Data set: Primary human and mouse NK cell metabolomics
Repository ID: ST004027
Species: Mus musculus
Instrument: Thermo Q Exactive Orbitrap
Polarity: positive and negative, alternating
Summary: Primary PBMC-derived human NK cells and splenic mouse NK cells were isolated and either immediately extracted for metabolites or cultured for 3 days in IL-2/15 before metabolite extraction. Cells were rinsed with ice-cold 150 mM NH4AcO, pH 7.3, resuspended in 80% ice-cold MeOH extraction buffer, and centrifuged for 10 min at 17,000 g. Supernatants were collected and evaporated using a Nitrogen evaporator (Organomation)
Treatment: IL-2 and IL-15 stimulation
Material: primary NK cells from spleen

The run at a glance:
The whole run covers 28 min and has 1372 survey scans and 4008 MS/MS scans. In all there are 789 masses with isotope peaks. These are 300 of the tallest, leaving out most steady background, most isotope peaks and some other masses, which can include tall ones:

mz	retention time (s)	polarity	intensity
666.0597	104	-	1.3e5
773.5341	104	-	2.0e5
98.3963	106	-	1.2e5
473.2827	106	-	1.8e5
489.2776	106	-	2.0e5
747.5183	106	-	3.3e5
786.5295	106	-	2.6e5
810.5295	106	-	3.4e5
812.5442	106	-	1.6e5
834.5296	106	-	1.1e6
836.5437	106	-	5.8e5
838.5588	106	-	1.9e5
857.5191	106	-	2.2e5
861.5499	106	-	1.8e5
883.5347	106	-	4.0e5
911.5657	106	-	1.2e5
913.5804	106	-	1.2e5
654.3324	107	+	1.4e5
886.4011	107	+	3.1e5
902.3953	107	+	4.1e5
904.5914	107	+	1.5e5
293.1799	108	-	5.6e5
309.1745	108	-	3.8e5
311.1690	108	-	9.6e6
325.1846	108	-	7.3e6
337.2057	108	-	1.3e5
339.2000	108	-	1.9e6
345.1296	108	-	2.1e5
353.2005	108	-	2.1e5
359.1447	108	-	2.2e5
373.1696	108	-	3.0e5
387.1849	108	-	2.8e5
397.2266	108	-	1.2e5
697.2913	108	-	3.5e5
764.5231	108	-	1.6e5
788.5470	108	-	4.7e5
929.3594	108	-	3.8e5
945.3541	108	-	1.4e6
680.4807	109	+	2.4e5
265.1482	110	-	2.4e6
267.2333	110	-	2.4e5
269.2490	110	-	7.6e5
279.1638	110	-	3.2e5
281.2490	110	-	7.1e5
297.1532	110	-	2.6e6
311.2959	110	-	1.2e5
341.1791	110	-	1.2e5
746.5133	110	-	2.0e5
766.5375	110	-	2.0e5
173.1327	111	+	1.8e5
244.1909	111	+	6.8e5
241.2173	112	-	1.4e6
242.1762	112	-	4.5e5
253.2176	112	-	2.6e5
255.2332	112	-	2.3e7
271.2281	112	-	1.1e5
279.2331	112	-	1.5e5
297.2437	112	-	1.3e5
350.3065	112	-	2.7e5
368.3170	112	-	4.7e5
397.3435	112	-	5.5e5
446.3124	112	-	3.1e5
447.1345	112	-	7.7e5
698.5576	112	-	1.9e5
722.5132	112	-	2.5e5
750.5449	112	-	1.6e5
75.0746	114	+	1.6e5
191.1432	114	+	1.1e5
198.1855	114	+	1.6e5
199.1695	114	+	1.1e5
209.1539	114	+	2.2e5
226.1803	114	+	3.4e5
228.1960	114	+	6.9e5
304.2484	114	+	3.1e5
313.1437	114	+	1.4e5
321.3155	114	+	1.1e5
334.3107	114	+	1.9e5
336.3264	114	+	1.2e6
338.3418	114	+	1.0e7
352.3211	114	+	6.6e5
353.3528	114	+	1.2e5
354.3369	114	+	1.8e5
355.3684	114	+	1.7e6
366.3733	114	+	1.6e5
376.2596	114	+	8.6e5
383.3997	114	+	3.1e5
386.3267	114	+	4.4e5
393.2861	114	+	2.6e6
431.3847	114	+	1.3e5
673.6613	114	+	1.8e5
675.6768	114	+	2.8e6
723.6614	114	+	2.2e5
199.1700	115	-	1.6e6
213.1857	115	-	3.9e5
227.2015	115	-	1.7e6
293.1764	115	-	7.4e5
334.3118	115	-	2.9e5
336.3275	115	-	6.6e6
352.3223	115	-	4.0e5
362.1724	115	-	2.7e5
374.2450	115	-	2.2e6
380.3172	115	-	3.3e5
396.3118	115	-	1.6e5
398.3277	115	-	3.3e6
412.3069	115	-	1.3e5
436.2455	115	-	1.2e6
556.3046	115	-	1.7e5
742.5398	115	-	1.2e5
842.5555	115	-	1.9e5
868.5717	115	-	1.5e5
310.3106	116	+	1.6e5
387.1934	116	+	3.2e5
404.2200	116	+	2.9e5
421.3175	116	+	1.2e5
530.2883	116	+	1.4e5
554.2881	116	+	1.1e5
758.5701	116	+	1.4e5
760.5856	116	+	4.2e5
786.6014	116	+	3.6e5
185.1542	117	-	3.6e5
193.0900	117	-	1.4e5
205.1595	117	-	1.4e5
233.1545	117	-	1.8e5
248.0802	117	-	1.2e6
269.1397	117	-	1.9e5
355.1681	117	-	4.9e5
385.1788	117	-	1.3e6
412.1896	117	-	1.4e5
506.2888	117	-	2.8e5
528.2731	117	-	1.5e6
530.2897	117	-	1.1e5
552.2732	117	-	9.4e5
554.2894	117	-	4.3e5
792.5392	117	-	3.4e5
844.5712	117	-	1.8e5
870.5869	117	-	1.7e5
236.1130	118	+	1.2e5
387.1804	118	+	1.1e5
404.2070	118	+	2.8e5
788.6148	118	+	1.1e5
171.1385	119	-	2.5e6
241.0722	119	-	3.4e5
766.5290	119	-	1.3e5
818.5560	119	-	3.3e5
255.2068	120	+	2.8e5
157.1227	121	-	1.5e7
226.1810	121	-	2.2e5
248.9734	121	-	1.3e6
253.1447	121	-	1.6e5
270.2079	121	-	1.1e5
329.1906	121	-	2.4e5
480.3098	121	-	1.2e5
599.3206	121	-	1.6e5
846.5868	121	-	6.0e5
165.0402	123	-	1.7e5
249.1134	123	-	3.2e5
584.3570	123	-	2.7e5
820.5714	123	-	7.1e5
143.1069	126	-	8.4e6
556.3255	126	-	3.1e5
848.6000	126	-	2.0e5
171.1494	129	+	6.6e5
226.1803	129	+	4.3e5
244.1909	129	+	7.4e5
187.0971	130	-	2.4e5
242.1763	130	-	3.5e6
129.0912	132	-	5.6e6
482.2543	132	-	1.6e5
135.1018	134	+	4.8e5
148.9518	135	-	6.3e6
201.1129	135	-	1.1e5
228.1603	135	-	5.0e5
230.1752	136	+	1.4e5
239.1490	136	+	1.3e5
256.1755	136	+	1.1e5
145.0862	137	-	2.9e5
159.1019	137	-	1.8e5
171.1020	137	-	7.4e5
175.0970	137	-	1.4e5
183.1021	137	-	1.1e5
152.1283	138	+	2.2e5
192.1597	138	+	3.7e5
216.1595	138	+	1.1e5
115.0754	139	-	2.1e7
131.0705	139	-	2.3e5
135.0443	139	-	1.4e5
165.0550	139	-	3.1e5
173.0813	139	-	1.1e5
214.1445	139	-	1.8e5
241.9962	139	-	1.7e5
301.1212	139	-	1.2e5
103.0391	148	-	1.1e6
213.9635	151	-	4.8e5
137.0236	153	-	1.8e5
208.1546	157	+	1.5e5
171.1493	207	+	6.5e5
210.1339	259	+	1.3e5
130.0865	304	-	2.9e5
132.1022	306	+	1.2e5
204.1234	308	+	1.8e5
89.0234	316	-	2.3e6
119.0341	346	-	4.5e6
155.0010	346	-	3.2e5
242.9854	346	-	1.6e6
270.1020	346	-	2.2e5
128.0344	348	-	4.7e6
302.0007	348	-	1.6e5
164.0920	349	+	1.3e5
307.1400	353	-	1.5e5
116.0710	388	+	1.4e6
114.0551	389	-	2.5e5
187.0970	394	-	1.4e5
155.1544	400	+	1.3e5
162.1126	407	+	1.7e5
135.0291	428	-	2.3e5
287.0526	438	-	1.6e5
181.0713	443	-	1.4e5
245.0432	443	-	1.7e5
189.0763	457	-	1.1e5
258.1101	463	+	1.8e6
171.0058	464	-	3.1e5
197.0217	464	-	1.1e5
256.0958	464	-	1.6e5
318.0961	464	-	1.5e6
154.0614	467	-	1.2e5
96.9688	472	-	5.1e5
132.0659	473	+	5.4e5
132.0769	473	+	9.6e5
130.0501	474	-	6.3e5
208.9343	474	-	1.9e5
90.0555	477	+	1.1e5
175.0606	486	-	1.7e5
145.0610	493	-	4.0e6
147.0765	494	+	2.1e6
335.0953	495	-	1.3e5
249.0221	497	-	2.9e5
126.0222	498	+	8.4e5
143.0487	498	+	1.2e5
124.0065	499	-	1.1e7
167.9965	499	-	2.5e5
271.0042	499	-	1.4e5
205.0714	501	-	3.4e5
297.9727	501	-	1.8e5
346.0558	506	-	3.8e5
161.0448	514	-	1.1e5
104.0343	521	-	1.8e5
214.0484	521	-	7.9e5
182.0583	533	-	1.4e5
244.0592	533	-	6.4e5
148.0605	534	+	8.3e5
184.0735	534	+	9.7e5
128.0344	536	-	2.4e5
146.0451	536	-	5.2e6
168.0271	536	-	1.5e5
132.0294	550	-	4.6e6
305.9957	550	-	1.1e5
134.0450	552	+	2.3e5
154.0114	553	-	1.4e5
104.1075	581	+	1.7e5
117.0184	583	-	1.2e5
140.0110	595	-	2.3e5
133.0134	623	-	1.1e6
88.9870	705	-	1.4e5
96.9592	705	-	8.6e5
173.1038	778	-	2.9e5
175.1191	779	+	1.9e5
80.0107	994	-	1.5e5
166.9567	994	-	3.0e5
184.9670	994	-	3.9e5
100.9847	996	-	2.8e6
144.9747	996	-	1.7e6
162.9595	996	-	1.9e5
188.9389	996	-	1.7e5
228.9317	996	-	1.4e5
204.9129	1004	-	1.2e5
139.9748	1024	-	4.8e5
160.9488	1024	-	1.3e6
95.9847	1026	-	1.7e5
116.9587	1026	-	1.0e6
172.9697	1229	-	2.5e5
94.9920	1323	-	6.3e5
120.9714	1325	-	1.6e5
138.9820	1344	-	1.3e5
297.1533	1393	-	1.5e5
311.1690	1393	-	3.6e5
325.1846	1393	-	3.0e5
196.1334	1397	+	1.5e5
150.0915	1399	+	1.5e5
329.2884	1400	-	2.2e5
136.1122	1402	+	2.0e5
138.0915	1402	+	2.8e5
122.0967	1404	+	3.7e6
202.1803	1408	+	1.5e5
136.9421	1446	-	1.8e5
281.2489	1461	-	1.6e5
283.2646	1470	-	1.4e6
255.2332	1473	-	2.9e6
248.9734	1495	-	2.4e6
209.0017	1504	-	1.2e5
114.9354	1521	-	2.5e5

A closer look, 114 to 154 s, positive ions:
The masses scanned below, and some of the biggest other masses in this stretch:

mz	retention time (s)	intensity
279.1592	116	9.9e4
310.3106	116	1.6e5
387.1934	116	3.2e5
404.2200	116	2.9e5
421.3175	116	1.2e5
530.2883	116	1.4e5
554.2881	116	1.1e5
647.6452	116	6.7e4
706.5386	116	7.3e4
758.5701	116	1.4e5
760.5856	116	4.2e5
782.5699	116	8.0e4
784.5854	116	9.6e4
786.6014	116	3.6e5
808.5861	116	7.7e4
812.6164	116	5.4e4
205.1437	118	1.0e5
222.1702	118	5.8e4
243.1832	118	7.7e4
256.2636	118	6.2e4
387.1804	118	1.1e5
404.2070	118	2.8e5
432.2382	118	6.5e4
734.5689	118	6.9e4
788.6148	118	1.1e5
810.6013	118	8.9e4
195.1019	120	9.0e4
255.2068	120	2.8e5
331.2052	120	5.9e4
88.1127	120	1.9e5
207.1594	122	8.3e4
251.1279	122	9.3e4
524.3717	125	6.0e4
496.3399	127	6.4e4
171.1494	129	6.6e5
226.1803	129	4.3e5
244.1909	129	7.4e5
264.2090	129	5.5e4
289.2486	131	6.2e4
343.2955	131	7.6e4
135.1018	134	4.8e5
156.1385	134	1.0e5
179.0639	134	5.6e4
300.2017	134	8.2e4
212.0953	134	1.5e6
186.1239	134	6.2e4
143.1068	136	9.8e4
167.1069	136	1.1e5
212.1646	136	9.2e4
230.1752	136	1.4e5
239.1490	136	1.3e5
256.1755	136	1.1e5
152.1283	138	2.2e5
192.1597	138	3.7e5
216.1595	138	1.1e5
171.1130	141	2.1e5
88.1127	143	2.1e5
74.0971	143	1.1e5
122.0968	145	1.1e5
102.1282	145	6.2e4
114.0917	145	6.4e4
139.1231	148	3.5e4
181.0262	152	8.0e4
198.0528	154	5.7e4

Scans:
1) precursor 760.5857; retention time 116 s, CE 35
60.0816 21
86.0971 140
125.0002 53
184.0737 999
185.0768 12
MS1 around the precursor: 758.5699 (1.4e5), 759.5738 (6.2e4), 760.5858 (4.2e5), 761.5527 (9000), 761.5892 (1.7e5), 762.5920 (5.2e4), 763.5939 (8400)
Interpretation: phosphatidylcholine; PC 34:1; C42H82NO8P; [M+H]+. Sum composition; the individual chains are not resolved.
Peak assignments: m/z 184.0737 C5H15NO4P+; m/z 125.0002 C2H6O4P+; m/z 86.0971 C5H12N+

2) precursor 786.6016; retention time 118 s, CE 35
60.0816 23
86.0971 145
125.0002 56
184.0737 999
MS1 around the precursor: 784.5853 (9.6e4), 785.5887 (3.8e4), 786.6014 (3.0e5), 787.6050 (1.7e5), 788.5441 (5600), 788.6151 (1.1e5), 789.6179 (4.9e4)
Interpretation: The ion is C44H85NO8P+. (p = 1.00). Class: Glycerophospholipids.
Peak assignments: m/z 184.0737 C5H15NO4P+; m/z 125.0002 C2H6O4P+; m/z 86.0971 C5H12N+

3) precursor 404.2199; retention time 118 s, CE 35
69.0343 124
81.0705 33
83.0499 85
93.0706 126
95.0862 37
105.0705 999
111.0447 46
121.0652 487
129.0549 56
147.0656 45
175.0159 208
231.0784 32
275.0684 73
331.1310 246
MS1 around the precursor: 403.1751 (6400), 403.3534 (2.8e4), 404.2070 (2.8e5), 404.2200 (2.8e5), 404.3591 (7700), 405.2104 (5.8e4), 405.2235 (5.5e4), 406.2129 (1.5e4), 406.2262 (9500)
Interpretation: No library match. Formula candidates: C19H35NO6P+ 0.31; C21H30N3O5+ 0.12. The spectrum may be mixed.

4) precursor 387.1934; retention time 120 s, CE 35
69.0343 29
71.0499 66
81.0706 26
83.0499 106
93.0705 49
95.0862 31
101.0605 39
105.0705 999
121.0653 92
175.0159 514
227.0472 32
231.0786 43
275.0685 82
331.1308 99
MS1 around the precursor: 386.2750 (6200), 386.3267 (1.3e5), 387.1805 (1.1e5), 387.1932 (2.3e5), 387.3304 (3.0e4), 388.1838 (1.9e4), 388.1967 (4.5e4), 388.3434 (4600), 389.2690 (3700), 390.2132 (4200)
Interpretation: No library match. Formula candidates: C19H32O6P+ 0.48; C21H27N2O5+ 0.18.

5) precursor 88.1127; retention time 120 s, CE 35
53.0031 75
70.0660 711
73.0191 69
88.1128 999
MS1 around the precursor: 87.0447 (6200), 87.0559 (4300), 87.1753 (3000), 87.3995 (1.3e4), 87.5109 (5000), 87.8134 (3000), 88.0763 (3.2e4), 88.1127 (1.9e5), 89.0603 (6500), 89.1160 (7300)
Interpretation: Ion formula probably C5H14N+.

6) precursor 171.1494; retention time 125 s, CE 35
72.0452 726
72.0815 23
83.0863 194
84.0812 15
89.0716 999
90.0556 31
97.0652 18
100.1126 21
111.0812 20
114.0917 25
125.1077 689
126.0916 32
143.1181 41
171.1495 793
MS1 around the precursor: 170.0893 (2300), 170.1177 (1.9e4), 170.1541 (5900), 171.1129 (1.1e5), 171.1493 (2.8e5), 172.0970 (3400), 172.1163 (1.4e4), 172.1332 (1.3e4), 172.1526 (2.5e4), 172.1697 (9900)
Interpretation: Tentatively 3-Cyclohexyl-1,1-dimethylurea, CN(C)C(=O)NC1CCCCC1 or a related isomer (C9H18N2O, [M+H]+). (p = 0.55).
Peak assignments: m/z 171.1495 precursor; m/z 143.1181 C7H15N2O+ (loss of C2H4); m/z 125.1077 C7H13N2+ (loss of C2H6O); m/z 89.0716 C3H9N2O+ (loss of C6H10); m/z 83.0863 C6H11+ (loss of C3H8N2O); m/z 72.0452 C3H6NO+ (loss of C6H13N)
Candidates for C9H18N2O [M+H]+, with the chance of each: 0.32 3-Cyclohexyl-1,1-dimethylurea, CN(C)C(=O)NC1CCCCC1; 0.68 not listed

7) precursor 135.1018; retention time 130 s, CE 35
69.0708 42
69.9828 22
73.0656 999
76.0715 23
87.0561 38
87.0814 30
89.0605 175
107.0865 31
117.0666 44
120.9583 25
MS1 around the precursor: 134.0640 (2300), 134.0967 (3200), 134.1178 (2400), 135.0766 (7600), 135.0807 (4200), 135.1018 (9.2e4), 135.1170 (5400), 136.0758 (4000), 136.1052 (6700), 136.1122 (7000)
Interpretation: Tentatively 2-(2-Ethoxyethoxy)ethanol, CCOCCOCCO or a related isomer (C6H14O3, [M+H]+). (p = 0.52). Class: Organooxygen compounds.
Peak assignments: m/z 89.0605 C4H9O2+ (loss of C2H6O); m/z 73.0656 C4H9O+ (loss of C2H6O2); m/z 69.0708 C5H9+
Candidates for C6H14O3 [M+H]+, with the chance of each: 0.47 2-(2-Ethoxyethoxy)ethanol, CCOCCOCCO; 0.53 not listed

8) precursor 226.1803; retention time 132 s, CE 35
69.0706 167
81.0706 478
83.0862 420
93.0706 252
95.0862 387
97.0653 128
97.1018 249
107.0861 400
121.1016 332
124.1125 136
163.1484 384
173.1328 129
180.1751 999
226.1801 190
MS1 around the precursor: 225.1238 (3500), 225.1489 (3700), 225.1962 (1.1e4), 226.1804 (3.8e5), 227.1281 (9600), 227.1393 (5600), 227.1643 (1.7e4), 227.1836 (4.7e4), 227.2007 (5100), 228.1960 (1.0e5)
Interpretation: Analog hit: Brassylic acid | O=C(O)CCCCCCCCCCCC(=O)O | [M+H-H2O]+ | delta -0.9840 | +HN -O. 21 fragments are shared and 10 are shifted. Ion formula C13H24NO2+. Likely change: O replaced by NH (such as acid to amide). The scaffold is a hypothesis.
Peak assignments: m/z 226.1801 precursor; m/z 180.1751 C12H22N+ (loss of CH2O2); m/z 173.1328 C13H17+ (loss of 2 H2O + NH3); m/z 163.1484 C12H19+ (loss of CH5NO2); m/z 124.1125 C8H14N+; m/z 121.1016 C9H13+; m/z 107.0861 C8H11+; m/z 97.1018 C7H13+; m/z 97.0653 C6H9O+; m/z 95.0862 C7H11+; m/z 93.0706 C7H9+; m/z 83.0862 C6H11+; m/z 81.0706 C6H9+

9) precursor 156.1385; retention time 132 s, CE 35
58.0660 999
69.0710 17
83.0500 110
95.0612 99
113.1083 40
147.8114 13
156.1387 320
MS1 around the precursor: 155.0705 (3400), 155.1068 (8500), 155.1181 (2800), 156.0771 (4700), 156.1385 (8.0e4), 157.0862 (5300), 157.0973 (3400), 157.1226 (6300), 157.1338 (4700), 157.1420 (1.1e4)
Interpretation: [M+H]+ of C9H17NO, probably Triacetonamine, CC1(C)CC(=O)CC(C)(C)N1. (p = 0.84). Class: Piperidines.
Peak assignments: m/z 156.1387 precursor; m/z 83.0500 C5H7O+ (loss of C4H11N); m/z 58.0660 C3H8N+ (loss of C6H10O)
Candidates for C9H17NO [M+H]+, with the chance of each: 0.84 Triacetonamine, CC1(C)CC(=O)CC(C)(C)N1; 0.16 not listed

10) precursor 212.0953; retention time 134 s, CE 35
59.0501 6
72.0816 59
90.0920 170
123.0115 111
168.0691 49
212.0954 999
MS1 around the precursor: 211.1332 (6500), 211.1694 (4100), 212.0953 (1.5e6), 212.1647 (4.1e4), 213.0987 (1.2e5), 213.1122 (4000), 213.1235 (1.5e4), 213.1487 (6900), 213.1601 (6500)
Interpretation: The ion is C7H18NO4S+. (p = 1.00). Class: Organic sulfonic acids and derivatives.
Peak assignments: m/z 212.0954 precursor; m/z 168.0691 C5H14NO3S+ (loss of C2H4O); m/z 123.0115 C3H7O3S+ (loss of C4H11NO); m/z 90.0920 C4H12NO+; m/z 72.0816 C4H10N+

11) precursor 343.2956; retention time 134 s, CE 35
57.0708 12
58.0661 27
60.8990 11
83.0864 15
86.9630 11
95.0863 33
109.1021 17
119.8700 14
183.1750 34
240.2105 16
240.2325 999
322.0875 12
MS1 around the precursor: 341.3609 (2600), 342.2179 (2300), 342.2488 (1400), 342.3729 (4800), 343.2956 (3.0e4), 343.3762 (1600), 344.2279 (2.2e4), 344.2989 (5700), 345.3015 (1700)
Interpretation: The ion is C19H39N2O3+. (p = 1.00). Class: Carboxylic acids and derivatives.
Peak assignments: m/z 240.2325 C15H30NO+

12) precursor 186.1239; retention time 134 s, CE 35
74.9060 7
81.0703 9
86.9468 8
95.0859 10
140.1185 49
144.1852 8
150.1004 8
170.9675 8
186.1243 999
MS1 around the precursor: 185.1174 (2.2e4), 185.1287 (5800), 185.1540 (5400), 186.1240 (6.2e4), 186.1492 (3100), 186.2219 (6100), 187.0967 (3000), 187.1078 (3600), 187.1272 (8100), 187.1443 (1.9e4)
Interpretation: The ion is C8H16N3O2+. A better scan would help confirm this. (p = 0.91).
Peak assignments: m/z 186.1243 precursor; m/z 140.1185 C7H14N3+ (loss of CH2O2); m/z 95.0859 C7H11+ (loss of CH5N3O2); m/z 81.0703 C6H9+

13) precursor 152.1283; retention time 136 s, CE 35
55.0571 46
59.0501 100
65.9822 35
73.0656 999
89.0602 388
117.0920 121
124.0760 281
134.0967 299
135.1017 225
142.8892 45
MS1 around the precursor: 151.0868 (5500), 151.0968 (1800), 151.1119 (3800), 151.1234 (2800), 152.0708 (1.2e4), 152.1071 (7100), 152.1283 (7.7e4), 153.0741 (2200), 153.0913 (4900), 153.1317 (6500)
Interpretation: [M+NH4]+ of C6H14O3, probably 2-(2-Ethoxyethoxy)ethanol, CCOCCOCCO. (p = 0.77). Class: Organooxygen compounds.
Peak assignments: m/z 135.1017 C6H15O3+ (loss of NH3); m/z 117.0920 C6H13O2+ (loss of H2O + NH3); m/z 89.0602 C4H9O2+; m/z 73.0656 C4H9O+ (*CCOCC); m/z 59.0501 C3H7O+
Candidates for C6H14O3 [M+NH4]+, with the chance of each: 0.77 2-(2-Ethoxyethoxy)ethanol, CCOCCOCCO; 0.23 not listed

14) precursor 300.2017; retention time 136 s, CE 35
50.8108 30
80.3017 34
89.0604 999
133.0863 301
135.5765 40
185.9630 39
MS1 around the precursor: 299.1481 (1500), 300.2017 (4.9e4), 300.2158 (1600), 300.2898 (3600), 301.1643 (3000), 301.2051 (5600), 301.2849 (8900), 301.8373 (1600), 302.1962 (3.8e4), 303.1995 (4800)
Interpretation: Ion formula probably C12H30NO7+. (p = 0.54).
Peak assignments: m/z 133.0863 C6H13O3+; m/z 89.0604 C4H9O2+
Candidates for C12H26O7 [M+NH4]+, with the chance of each: 0.48 Hexaethylene glycol, OCCOCCOCCOCCOCCOCCO; 0.52 not listed

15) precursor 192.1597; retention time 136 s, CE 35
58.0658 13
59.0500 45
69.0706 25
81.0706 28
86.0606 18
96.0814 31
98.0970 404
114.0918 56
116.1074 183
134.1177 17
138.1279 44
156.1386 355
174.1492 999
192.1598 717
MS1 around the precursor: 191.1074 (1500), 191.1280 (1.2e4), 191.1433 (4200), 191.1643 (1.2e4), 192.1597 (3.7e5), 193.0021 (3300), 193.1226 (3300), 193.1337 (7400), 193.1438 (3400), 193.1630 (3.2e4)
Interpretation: [M+H]+, C9H21NO3, CC(O)CN(CC(C)O)CC(C)O, Triisopropanolamine [level 2] Stereochemistry is not determined.
Peak assignments: m/z 192.1598 precursor; m/z 174.1492 C9H20NO2+ (loss of H2O); m/z 156.1386 C9H18NO+ (loss of 2 H2O); m/z 138.1279 C9H16N+ (loss of 3 H2O); m/z 116.1074 C6H14NO+ (loss of C3H8O2); m/z 114.0918 C6H12NO+; m/z 98.0970 C6H12N+; m/z 96.0814 C6H10N+; m/z 81.0706 C6H9+; m/z 59.0500 C3H7O+

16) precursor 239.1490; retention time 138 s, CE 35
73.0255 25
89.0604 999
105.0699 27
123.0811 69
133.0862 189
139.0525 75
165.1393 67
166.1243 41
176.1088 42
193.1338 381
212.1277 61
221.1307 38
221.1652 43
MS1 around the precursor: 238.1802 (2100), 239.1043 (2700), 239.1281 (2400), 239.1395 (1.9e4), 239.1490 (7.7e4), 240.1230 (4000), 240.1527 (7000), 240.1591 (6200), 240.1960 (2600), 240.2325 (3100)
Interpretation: [M+H]+ of C10H22O6; best candidate, uncertain: pentaethylene glycol, OCCOCCOCCOCCOCCO. (p = 0.68).
Peak assignments: m/z 133.0862 C6H13O3+; m/z 123.0811 C8H11O+; m/z 89.0604 C4H9O2+
Candidates for C10H22O6 [M+H]+, with the chance of each: 0.68 pentaethylene glycol, OCCOCCOCCOCCOCCO; 0.32 not listed

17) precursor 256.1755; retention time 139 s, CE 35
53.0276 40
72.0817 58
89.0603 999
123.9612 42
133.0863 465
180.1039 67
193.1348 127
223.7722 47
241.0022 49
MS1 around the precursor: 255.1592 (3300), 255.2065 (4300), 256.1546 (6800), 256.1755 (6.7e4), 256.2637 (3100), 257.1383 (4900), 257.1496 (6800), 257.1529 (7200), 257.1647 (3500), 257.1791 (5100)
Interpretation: Appears at about the same time as scan 16, and the two masses fit one molecule, C10H22O6, as [M+H]+ there and [M+NH4]+ here. [M+NH4]+ of C10H22O6; best candidate, uncertain: pentaethylene glycol, OCCOCCOCCOCCOCCO. (p = 0.54). Class: Organooxygen compounds.
Peak assignments: m/z 133.0863 C6H13O3+; m/z 89.0603 C4H9O2+
Candidates for C10H22O6 [M+NH4]+, with the chance of each: 0.54 pentaethylene glycol, OCCOCCOCCOCCOCCO; 0.46 not listed

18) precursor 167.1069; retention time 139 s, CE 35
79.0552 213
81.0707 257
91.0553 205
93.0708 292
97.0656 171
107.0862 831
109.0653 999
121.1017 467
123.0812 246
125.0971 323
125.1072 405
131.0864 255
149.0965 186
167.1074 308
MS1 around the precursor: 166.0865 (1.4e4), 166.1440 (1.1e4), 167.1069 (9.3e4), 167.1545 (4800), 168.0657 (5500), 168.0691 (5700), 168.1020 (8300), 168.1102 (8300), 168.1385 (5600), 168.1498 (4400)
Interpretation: C10H15O2+; most likely C10H14O2 as [M+H]+. No structure assigned. (p = 0.81).
Peak assignments: m/z 167.1074 precursor; m/z 149.0965 C10H13O+ (loss of H2O); m/z 131.0864 C10H11+ (loss of 2 H2O); m/z 125.0971 C8H13O+ (loss of C2H2O); m/z 123.0812 C8H11O+ (loss of C2H4O); m/z 121.1017 C9H13+ (loss of CH2O2); m/z 109.0653 C7H9O+ (loss of C3H6O); m/z 107.0862 C8H11+ (loss of C2H4O2); m/z 97.0656 C6H9O+ (loss of C4H6O); m/z 93.0708 C7H9+ (loss of C3H6O2); m/z 91.0553 C7H7+ (loss of C3H8O2); m/z 81.0707 C6H9+ (loss of C4H6O2); m/z 79.0552 C6H7+ (loss of C4H8O2)

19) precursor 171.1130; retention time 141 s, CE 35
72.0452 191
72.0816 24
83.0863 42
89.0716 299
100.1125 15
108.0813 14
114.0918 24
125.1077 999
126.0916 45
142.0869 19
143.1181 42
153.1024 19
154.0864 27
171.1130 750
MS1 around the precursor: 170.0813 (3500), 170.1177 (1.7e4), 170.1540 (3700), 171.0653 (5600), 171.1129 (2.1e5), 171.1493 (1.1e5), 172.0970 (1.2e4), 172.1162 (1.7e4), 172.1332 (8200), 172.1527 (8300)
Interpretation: The ion is C8H15N2O2+. (p = 0.99).
Peak assignments: m/z 171.1130 precursor; m/z 143.1181 C7H15N2O+ (loss of CO); m/z 126.0916 C7H12NO+ (loss of CH3NO); m/z 125.1077 C7H13N2+ (loss of CH2O2); m/z 89.0716 C3H9N2O+ (loss of C5H6O); m/z 83.0863 C6H11+ (loss of C2H4N2O2); m/z 72.0452 C3H6NO+ (loss of C5H9NO)

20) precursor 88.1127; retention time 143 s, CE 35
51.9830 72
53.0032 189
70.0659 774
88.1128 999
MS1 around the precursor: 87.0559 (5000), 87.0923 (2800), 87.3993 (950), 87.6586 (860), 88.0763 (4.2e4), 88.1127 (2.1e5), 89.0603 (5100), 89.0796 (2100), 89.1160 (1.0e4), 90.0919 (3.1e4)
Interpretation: Ion formula probably C5H14N+.

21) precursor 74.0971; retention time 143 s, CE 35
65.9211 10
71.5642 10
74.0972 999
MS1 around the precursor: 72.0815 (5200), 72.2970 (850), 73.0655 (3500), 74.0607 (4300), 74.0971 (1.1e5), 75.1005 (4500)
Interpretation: The ion is C4H12N+. Possibly formed in the source.

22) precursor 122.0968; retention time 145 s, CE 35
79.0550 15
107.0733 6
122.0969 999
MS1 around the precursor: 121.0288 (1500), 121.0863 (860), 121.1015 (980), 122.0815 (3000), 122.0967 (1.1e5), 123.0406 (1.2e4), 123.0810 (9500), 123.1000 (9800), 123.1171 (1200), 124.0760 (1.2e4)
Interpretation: The ion is C8H12N+. This ion alone may not settle the call. (p = 0.94).
Peak assignments: m/z 122.0969 precursor; m/z 79.0550 C6H7+ (loss of C2H5N)

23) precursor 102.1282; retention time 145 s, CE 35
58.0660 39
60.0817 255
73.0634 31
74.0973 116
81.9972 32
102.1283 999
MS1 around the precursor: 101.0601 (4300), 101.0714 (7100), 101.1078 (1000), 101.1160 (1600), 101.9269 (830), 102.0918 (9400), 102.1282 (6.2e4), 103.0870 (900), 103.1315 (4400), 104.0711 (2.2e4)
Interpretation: The ion is C6H16N+. (p = 1.00). Class: Organonitrogen compounds.
Peak assignments: m/z 102.1283 precursor; m/z 74.0973 C4H12N+ (loss of C2H4); m/z 60.0817 C3H10N+ (loss of C3H6); m/z 58.0660 C3H8N+ (loss of C3H8)

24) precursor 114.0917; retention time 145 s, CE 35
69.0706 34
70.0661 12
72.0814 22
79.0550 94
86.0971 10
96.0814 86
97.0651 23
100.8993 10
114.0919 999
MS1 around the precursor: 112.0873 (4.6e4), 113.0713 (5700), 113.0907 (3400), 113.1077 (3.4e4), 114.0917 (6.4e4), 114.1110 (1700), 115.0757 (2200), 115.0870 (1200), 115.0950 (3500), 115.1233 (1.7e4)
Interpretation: The ion is C6H12NO+. (p = 1.00).
Peak assignments: m/z 114.0919 precursor; m/z 97.0651 C6H9O+ (loss of NH3); m/z 96.0814 C6H10N+ (loss of H2O); m/z 86.0971 C5H12N+ (loss of CO); m/z 79.0550 C6H7+ (loss of H2O + NH3); m/z 72.0814 C4H10N+ (loss of C2H2O); m/z 70.0661 C4H8N+ (loss of C2H4O); m/z 69.0706 C5H9+ (loss of CH3NO)

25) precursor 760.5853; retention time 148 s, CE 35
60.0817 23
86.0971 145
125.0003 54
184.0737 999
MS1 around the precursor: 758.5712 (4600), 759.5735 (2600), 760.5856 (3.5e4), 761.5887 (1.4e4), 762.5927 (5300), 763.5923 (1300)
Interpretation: C42H83NO8P+; most likely C42H82NO8P as [M+H]+. No structure assigned. (p = 0.94). Class: Glycerophospholipids.
Peak assignments: m/z 184.0737 C5H15NO4P+; m/z 125.0003 C2H6O4P+; m/z 86.0971 C5H12N+

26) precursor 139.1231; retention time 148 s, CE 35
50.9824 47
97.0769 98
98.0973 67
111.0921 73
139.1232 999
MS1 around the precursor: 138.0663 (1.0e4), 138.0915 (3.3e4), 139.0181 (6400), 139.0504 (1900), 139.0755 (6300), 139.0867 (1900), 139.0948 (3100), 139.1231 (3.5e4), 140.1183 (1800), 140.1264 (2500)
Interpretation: The ion is C8H15N2+. (p = 0.96).
Peak assignments: m/z 139.1232 precursor; m/z 111.0921 C6H11N2+ (loss of C2H4); m/z 98.0973 C6H12N+ (loss of C2H3N); m/z 97.0769 C5H9N2+ (loss of C3H6)

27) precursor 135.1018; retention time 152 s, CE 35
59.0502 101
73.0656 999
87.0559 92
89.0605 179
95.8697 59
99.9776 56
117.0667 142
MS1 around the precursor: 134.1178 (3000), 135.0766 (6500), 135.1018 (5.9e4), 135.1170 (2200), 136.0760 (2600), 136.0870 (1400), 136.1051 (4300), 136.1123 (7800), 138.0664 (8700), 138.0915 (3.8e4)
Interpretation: Tentatively 2-(2-Ethoxyethoxy)ethanol, CCOCCOCCO or a related isomer (C6H14O3, [M+H]+). (p = 0.52). Class: Organooxygen compounds.
Peak assignments: m/z 89.0605 C4H9O2+ (loss of C2H6O); m/z 73.0656 C4H9O+ (loss of C2H6O2); m/z 59.0502 C3H7O+ (loss of C3H8O2)
Candidates for C6H14O3 [M+H]+, with the chance of each: 0.47 2-(2-Ethoxyethoxy)ethanol, CCOCCOCCO; 0.53 not listed

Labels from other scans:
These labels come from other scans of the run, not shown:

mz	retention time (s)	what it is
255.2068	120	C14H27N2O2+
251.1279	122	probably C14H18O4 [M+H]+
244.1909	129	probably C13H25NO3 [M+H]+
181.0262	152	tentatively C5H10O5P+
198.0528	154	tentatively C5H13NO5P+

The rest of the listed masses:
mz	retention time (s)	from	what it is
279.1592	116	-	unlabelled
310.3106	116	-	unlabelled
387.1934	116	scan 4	unlabelled
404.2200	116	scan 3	unlabelled
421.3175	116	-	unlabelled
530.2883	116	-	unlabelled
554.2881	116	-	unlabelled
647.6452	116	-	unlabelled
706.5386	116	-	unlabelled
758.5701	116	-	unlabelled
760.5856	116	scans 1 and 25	PC 34:1, C42H82NO8P [M+H]+
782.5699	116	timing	probably [M+Na]+ of the molecule that gives 760.5856 (PC 34:1)
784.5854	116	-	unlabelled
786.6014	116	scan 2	C44H85NO8P+
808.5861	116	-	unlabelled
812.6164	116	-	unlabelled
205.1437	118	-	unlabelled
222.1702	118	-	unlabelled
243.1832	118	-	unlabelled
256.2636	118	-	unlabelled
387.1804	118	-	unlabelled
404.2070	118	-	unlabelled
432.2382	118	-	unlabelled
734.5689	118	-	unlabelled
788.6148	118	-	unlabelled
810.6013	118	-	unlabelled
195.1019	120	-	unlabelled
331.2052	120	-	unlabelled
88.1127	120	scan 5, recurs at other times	tentatively C5H14N+ (perhaps background, or a peak's tail)
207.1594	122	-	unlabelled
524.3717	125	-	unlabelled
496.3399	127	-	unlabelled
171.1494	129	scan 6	tentatively 3-Cyclohexyl-1,1-dimethylurea or an isomer, C9H18N2O [M+H]+
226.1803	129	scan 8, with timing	probably [M+H-H2O]+ of the molecule that gives 244.1909 (C13H25NO3)
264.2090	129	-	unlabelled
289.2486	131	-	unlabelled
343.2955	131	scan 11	C19H39N2O3+
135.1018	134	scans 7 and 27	tentatively 2-(2-Ethoxyethoxy)ethanol or an isomer, C6H14O3 [M+H]+, usually a lab contaminant
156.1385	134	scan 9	likely Triacetonamine, C9H17NO [M+H]+, usually a lab contaminant
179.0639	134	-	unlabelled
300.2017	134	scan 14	tentatively C12H30NO7+, in a PEG-type series, so probably a contaminant
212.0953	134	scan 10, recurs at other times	C7H18NO4S+ (perhaps background, or a peak's tail)
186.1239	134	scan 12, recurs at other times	probably C8H16N3O2+ (perhaps background, or a peak's tail)
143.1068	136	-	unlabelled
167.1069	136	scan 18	probably C10H14O2 [M+H]+
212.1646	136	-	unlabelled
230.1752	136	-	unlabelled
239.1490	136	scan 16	tentatively pentaethylene glycol, C10H22O6 [M+H]+, usually a lab contaminant
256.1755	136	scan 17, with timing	probably [M+NH4]+ of the molecule that gives 239.1490 (tentatively pentaethylene glycol), usually a lab contaminant
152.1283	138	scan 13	likely 2-(2-Ethoxyethoxy)ethanol, C6H14O3 [M+NH4]+, usually a lab contaminant
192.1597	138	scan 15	putatively Triisopropanolamine, C9H21NO3 [M+H]+, usually a lab contaminant
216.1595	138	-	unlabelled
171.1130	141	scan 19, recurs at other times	C8H15N2O2+ (perhaps background, or a peak's tail)
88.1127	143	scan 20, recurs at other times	tentatively C5H14N+ (perhaps background, or a peak's tail)
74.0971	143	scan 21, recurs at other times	probably C4H12N+ (perhaps background, or a peak's tail)
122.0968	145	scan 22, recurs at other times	probably C8H12N+ (perhaps background, or a peak's tail)
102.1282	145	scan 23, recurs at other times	C6H16N+ (perhaps background, or a peak's tail)
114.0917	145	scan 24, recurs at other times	C6H12NO+ (perhaps background, or a peak's tail)
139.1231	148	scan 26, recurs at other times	C8H15N2+ (perhaps background, or a peak's tail)

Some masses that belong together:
- At 116 s, 2 masses probably come from one molecule, PC 34:1 (C42H82NO8P): 760.5856 [M+H]+ and 782.5699 [M+Na]+.
- At 129 s, 2 masses probably come from one molecule, C13H25NO3: 244.1909 [M+H]+ and 226.1803 [M+H-H2O]+.
- At 136 s, 2 masses probably come from one molecule, tentatively pentaethylene glycol (C10H22O6), usually a lab contaminant: 239.1490 [M+H]+ and 256.1755 [M+NH4]+.